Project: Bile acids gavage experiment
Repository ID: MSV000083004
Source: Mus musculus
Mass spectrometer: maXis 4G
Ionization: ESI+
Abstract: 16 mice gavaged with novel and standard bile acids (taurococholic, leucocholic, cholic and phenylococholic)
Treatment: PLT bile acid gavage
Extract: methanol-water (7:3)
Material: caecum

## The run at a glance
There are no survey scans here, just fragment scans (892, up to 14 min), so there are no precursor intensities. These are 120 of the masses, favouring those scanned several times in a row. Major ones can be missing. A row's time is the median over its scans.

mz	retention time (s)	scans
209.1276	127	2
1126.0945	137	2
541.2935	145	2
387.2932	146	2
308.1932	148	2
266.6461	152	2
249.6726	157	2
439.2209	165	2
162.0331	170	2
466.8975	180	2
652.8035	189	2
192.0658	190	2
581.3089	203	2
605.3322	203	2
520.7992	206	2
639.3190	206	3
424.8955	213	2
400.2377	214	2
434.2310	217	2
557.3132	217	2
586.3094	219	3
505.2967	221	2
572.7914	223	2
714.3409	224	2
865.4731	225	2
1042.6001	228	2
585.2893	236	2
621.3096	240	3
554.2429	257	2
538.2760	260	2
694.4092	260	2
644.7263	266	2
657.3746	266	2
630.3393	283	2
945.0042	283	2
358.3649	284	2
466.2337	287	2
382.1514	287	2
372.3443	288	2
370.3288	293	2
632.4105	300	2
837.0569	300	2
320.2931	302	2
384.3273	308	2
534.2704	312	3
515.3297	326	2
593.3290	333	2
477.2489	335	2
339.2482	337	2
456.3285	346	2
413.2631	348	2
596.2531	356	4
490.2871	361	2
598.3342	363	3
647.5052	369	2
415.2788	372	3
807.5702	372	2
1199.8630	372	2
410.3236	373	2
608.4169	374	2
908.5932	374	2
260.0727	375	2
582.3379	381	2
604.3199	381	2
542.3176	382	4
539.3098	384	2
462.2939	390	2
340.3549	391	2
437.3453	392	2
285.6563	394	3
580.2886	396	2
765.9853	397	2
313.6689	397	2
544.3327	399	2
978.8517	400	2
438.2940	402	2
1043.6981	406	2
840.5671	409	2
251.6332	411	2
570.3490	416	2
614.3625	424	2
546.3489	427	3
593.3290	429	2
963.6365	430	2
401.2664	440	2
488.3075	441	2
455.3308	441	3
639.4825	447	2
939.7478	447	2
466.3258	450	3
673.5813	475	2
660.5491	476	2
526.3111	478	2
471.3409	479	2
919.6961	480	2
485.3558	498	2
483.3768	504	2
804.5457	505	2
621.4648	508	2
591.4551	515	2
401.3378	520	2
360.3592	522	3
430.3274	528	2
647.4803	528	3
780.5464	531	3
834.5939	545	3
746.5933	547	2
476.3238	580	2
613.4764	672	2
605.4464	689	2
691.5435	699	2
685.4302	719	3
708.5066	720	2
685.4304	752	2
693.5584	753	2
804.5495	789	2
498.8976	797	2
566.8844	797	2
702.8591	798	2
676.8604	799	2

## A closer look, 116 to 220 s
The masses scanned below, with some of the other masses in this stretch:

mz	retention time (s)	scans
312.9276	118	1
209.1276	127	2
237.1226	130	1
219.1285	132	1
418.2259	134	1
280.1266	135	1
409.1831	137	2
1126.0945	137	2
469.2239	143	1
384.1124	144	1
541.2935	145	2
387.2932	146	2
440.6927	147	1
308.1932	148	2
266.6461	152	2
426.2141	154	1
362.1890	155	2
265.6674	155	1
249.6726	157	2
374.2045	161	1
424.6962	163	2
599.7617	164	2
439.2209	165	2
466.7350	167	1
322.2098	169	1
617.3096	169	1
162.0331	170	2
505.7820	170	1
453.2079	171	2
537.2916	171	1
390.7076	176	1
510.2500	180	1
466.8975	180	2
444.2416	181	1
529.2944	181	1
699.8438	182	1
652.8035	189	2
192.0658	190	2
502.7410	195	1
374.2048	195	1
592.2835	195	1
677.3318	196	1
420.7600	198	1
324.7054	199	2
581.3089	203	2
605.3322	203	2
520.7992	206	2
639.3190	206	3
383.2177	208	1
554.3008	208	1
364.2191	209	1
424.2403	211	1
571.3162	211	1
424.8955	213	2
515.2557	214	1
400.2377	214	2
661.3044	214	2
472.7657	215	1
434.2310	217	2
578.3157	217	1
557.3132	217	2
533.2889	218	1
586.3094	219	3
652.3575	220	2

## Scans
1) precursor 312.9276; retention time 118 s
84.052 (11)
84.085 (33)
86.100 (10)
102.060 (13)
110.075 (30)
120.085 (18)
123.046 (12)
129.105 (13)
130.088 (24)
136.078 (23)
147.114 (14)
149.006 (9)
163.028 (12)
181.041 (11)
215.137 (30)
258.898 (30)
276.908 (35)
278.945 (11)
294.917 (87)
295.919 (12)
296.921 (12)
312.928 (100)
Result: Neutral losses: 3 H2O to 258.898.

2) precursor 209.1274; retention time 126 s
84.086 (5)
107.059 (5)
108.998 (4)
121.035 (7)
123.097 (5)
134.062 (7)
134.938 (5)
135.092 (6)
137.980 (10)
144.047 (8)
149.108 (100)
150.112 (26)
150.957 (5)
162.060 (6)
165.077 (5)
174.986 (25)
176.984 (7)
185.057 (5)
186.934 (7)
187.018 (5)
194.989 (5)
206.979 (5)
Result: Tentative composition C11H17N2O2+.
Annotated peaks: 149.108 = C9H13N2+; 135.092 = C8H11N2+

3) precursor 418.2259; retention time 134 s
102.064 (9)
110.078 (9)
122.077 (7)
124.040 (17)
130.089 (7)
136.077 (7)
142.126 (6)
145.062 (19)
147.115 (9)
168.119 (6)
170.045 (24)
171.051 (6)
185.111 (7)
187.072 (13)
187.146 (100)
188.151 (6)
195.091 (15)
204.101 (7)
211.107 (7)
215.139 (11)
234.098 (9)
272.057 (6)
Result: By mass alone: 136.077 C8H10NO+.

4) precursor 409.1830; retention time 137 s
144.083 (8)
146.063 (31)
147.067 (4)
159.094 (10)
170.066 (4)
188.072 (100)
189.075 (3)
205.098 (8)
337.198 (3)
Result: Ion C22H25N4O4+, likely [M+H]+ of C22H24N4O4; structure open. A better scan would help confirm this.
Annotated peaks: 205.098 = C11H13N2O2+; 188.072 = C11H10NO2+

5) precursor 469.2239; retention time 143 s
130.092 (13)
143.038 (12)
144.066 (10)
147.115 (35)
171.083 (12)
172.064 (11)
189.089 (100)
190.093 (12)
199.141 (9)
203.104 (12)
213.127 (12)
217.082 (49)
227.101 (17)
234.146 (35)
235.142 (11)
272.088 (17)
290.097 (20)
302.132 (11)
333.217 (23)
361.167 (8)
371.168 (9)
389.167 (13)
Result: By mass alone: 144.066 C6H10NO3+.

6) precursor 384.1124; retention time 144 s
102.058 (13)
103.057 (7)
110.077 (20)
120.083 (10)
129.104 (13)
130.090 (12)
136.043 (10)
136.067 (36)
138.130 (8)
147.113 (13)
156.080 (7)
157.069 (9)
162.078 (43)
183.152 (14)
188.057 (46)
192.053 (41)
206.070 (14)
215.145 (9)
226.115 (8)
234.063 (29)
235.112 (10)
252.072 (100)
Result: [M+H]+ of C14H17N5O8; best candidate, uncertain: S-N6-succinyladenosine, O=C(O)CC(Nc1ncnc2c1ncn2C1OC(CO)C(O)C1O)C(=O)O. Likely class: Purine nucleosides.
Annotated peaks: 234.063 = C9H8N5O3+; 206.070 = C10H10N2O3+•; 162.078 = C7H8N5+
Possible structures for C14H17N5O8 [M+H]+ (probability): 0.60 S-N6-succinyladenosine, O=C(O)CC(Nc1ncnc2c1ncn2C1OC(CO)C(O)C1O)C(=O)O; 0.40 not listed

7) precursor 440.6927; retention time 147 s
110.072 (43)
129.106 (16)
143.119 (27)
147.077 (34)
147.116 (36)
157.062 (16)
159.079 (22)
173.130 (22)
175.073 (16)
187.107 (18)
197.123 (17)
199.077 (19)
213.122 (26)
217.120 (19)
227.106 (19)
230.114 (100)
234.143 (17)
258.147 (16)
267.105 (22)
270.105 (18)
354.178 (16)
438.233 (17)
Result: By mass alone: 147.077 C5H11N2O3+, 143.119 C7H15N2O+.

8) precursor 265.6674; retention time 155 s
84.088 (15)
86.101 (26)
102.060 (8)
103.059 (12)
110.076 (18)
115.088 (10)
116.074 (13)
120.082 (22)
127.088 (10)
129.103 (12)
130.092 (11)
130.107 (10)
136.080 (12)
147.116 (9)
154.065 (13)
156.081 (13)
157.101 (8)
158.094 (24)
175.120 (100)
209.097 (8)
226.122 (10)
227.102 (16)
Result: Unknown.

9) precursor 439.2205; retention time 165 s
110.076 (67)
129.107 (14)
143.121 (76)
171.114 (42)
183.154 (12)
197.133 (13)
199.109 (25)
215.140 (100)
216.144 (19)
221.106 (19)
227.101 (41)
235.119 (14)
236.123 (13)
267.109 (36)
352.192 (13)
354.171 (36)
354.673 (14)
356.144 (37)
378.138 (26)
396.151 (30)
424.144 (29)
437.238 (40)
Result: No confident match or formula.

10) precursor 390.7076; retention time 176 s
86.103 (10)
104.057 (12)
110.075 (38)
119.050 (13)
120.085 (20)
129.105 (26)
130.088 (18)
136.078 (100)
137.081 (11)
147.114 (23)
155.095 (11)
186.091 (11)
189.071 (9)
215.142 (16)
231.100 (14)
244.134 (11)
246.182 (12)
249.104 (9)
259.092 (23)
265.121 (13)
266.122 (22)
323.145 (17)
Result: Not annotated.

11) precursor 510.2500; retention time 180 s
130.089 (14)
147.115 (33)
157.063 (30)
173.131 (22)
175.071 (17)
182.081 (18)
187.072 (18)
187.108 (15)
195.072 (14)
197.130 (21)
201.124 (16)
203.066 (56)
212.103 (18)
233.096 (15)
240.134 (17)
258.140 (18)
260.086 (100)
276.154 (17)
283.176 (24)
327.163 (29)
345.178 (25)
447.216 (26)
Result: Tentative composition C21H37N5NaO8+. Another ion of the same compound would help confirm this.
Annotated peaks: 276.154 = C9H23N3NaO5+; 260.086 = C7H15N3NaO6+; 258.140 = C6H20N5O6+; 240.134 = C11H18N3O3+; 212.103 = C9H14N3O3+; 203.066 = C7H11N2O5+; 201.124 = C9H17N2O3+; 195.072 = C4H11N4O5+; 187.108 = C8H15N2O3+; 187.072 = C7H11N2O4+; 182.081 = C9H12NO3+; 175.071 = C6H11N2O4+; 157.063 = C9H10NaO+

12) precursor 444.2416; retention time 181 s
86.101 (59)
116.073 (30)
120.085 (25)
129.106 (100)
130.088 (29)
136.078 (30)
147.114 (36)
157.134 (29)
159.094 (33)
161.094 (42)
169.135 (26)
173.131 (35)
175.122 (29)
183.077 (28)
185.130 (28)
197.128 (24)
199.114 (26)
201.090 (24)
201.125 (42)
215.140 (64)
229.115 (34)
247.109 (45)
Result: No confident match or formula.

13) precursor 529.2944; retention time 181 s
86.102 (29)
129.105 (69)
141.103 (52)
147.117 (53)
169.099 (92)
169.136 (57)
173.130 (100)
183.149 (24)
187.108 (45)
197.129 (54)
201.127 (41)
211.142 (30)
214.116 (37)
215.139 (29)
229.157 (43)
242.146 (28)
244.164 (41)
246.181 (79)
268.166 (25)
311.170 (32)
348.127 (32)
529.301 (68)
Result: By mass alone: 147.117 C11H15+, 141.103 C7H13N2O+.

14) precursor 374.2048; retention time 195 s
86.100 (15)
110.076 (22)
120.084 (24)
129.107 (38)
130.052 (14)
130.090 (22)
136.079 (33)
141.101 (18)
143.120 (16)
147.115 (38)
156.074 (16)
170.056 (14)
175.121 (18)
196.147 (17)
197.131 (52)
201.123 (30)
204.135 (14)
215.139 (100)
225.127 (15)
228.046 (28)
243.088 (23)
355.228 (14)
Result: By mass alone: 170.056 C6H8N3O3+.

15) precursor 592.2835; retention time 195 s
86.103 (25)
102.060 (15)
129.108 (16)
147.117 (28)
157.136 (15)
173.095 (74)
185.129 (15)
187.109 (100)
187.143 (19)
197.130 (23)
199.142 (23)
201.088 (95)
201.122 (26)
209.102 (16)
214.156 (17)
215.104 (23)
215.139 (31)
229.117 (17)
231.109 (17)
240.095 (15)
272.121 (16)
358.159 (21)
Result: By mass alone: 147.117 C11H15+.

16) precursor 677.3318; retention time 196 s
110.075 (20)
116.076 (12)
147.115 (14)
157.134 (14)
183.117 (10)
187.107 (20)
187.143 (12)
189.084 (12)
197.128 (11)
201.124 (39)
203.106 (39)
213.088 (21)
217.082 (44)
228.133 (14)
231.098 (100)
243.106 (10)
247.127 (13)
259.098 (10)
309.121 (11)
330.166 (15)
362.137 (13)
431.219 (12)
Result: By mass alone: 157.134 C8H17N2O+.

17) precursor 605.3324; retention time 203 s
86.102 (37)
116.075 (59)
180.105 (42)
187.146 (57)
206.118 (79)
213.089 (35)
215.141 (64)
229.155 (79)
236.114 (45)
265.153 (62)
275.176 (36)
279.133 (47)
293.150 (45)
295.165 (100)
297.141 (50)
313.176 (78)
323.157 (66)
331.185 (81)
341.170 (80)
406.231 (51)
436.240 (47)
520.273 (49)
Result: Ion C27H49N4O11+, likely [M+H]+ of C27H48N4O11; structure open. A better scan would help confirm this.
Annotated peaks: 520.273 = C22H40N4O10+•; 341.170 = C16H25N2O6+; 331.185 = C10H27N4O8+; 313.176 = C15H25N2O5+; 295.165 = C15H23N2O4+; 293.150 = C15H21N2O4+; 275.176 = C16H23N2O2+; 236.114 = C9H18NO6+; 229.155 = C11H21N2O3+; 215.141 = C10H19N2O3+; 213.089 = C12H11N3O+•; 206.118 = C12H16NO2+; 187.146 = C9H19N2O2+

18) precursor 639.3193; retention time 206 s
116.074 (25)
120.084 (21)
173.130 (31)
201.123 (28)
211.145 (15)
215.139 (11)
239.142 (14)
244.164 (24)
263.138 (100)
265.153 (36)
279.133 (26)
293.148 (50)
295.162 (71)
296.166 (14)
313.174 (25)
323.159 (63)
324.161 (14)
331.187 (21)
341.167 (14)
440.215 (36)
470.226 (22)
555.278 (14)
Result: Tentative composition C30H47N4O11+. A better scan would help confirm this.
Annotated peaks: 555.278 = C26H41N3O10+•; 440.215 = C18H34NO11+; 331.187 = C15H27N2O6+; 295.162 = C10H23N4O6+; 263.138 = C14H19N2O3+; 239.142 = C15H17N3+•; 215.139 = C10H19N2O3+; 211.145 = C11H19N2O2+; 201.123 = C9H17N2O3+; 173.130 = C8H17N2O2+
Possible structures for C30H46N4O11 [M+H]+ (probability): 0.07 CC(C)CC(NC(=O)C(NCC(=O)C(O)C(O)C(O)CO)C(C)O)C(=O)NC(Cc1ccccc1)C(=O)N1CCCC1C(=O)O (in silico); 0.04 CCC(C)C(NC(=O)C(NCC(=O)C(O)C(O)C(O)CO)C(C)O)C(=O)NC(Cc1ccccc1)C(=O)N1CCCC1C(=O)O (in silico); 0.89 not listed

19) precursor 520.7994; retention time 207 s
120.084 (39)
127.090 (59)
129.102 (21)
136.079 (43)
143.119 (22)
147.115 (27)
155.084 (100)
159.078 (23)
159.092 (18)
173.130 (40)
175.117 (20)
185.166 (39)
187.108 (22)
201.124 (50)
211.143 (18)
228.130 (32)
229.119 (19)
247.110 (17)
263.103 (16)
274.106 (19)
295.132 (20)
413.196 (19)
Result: By mass alone: 159.092 C10H11N2+, 143.119 C7H15N2O+.

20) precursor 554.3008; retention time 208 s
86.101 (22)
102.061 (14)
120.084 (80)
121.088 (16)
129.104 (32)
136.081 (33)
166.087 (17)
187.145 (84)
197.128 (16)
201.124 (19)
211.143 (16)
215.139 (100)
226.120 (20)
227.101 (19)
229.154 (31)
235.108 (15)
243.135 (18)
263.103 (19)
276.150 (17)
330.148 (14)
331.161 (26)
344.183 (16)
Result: No confident match or formula.

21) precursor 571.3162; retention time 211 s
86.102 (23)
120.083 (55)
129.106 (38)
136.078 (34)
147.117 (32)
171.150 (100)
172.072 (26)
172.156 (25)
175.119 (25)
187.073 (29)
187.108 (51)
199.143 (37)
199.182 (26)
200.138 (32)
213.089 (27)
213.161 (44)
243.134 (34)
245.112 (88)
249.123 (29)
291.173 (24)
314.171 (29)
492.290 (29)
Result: By mass alone: 172.072 C6H10N3O3+, 147.117 C11H15+.

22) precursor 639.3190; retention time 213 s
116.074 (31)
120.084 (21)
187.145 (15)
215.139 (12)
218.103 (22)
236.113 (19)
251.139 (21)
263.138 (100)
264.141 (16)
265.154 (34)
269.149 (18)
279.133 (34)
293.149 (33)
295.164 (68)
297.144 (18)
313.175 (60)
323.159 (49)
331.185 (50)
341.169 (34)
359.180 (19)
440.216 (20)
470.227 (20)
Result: Tentative composition C30H47N4O11+.
Annotated peaks: 470.227 = C22H34N2O9+•; 440.216 = C18H34NO11+; 359.180 = C11H27N4O9+; 331.185 = C10H27N4O8+; 297.144 = C14H21N2O5+; 279.133 = C14H19N2O4+; 269.149 = C13H21N2O4+; 265.154 = C14H21N2O3+; 263.138 = C14H19N2O3+; 251.139 = C13H19N2O3+; 236.113 = C9H18NO6+; 218.103 = C9H16NO5+; 215.139 = C10H19N2O3+; 187.145 = C9H19N2O2+
Possible structures for C30H46N4O11 [M+H]+ (probability): 0.14 CC(C)CC(NC(=O)C(NCC(=O)C(O)C(O)C(O)CO)C(C)O)C(=O)NC(Cc1ccccc1)C(=O)N1CCCC1C(=O)O (in silico); 0.86 not listed

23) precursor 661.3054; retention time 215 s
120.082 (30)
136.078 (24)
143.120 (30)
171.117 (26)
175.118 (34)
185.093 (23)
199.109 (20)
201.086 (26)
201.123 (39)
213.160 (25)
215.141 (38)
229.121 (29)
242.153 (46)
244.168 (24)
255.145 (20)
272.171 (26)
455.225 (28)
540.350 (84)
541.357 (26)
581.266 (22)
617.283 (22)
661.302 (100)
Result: By mass alone: 171.117 C13H15+.

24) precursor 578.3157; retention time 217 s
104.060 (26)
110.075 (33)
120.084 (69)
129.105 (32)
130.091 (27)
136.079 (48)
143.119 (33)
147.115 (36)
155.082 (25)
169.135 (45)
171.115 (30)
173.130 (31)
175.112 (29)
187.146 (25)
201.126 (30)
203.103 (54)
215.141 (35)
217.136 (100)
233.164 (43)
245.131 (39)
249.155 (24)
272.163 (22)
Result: By mass alone: 169.135 C9H17N2O+, 143.119 C7H15N2O+.

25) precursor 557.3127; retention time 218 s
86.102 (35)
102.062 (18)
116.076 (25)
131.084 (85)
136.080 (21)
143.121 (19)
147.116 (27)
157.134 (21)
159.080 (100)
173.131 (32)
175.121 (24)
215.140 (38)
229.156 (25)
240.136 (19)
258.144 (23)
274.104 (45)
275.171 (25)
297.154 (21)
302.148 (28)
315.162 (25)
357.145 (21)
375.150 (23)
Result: No confident match or formula.

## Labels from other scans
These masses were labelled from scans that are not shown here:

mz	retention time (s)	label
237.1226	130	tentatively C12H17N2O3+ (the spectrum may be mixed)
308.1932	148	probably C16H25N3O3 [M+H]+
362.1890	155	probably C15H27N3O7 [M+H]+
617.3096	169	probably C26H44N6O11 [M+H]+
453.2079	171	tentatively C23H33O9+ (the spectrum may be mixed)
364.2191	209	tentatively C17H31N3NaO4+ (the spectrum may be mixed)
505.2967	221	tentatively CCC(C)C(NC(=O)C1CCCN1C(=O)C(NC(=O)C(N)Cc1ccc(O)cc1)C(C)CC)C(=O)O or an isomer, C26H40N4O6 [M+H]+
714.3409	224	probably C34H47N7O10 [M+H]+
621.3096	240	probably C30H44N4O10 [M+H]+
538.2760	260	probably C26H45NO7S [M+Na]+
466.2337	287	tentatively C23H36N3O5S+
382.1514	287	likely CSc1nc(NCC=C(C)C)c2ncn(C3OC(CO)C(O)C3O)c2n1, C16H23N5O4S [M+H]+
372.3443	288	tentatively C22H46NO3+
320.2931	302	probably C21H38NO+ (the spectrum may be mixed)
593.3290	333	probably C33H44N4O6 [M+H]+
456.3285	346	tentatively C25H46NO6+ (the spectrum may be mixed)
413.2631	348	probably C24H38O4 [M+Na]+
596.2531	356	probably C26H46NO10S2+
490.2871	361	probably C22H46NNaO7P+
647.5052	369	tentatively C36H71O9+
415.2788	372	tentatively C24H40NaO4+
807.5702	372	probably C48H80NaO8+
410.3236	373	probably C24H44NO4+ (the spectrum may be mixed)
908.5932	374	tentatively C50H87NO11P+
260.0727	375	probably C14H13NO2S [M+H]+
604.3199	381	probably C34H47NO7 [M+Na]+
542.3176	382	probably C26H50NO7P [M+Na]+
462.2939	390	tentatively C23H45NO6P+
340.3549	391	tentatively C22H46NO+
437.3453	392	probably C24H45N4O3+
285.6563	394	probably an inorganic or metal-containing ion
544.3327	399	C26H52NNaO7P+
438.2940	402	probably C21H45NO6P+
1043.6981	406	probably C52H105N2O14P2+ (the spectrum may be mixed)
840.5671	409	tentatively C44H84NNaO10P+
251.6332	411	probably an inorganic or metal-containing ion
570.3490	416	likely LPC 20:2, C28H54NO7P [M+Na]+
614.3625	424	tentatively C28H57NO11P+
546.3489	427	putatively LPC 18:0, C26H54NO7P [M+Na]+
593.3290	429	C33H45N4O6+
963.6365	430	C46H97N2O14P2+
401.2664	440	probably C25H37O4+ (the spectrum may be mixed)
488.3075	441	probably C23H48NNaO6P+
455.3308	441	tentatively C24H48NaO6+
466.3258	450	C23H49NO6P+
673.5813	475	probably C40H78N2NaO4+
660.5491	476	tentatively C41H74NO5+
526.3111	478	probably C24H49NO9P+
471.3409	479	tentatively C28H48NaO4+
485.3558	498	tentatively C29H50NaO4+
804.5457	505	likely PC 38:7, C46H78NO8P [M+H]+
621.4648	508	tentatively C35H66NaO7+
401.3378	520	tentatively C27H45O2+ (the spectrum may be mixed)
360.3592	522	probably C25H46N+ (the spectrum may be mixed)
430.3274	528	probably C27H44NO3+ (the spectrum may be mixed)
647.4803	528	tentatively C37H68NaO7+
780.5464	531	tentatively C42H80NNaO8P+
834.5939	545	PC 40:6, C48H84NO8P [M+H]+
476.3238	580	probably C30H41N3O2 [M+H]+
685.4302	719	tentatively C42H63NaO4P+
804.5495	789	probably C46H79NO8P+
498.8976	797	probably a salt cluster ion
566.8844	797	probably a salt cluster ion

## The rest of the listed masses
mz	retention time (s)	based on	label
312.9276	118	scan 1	unlabelled
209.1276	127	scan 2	tentatively C11H17N2O2+
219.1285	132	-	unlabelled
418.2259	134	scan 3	unlabelled
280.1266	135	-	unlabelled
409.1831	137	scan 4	probably C22H24N4O4 [M+H]+
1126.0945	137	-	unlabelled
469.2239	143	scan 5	unlabelled
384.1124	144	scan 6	tentatively S-N6-succinyladenosine, C14H17N5O8 [M+H]+
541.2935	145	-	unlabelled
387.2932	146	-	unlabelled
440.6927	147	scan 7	unlabelled
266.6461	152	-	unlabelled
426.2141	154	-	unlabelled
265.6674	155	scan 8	unlabelled
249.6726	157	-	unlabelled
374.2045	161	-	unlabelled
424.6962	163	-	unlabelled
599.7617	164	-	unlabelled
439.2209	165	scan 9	unlabelled
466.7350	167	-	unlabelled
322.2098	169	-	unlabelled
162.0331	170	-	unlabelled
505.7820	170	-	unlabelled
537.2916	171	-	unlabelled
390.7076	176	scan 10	unlabelled
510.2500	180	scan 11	tentatively C21H37N5NaO8+
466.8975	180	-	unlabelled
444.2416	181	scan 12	unlabelled
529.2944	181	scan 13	unlabelled
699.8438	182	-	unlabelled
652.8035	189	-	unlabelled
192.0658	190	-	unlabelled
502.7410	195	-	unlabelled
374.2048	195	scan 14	unlabelled
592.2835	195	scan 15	unlabelled
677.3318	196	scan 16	unlabelled
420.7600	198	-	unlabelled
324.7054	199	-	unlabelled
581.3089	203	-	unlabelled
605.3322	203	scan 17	probably C27H48N4O11 [M+H]+
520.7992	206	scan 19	unlabelled
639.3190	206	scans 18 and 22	tentatively C30H47N4O11+
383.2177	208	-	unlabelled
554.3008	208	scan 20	unlabelled
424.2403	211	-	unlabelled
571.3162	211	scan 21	unlabelled
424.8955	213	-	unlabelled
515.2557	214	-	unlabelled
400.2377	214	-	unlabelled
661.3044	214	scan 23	unlabelled
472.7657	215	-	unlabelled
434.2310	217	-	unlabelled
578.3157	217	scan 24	unlabelled
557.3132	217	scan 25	unlabelled
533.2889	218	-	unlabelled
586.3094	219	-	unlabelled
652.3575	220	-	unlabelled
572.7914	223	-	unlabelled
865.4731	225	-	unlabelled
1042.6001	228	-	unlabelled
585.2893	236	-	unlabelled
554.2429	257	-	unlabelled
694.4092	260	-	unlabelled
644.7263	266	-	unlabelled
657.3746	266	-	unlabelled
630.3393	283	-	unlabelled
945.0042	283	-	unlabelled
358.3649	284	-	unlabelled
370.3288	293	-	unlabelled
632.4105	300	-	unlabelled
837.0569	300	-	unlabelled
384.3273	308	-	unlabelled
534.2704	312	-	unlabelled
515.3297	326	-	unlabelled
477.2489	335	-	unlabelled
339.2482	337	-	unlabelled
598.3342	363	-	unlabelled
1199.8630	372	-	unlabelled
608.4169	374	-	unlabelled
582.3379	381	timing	probably [M+H]+ of the molecule that gives 604.3199 (C34H47NO7)
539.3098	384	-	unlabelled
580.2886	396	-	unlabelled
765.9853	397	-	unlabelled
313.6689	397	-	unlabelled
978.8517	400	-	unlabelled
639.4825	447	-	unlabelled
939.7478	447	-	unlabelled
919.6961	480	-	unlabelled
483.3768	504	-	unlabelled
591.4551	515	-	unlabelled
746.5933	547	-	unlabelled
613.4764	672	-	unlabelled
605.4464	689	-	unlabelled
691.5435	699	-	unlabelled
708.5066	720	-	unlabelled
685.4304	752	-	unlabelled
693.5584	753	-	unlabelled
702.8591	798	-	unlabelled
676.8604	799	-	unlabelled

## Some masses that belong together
- At 381 s, 2 masses probably come from one molecule, C34H47NO7: 604.3199 [M+Na]+ and 582.3379 [M+H]+.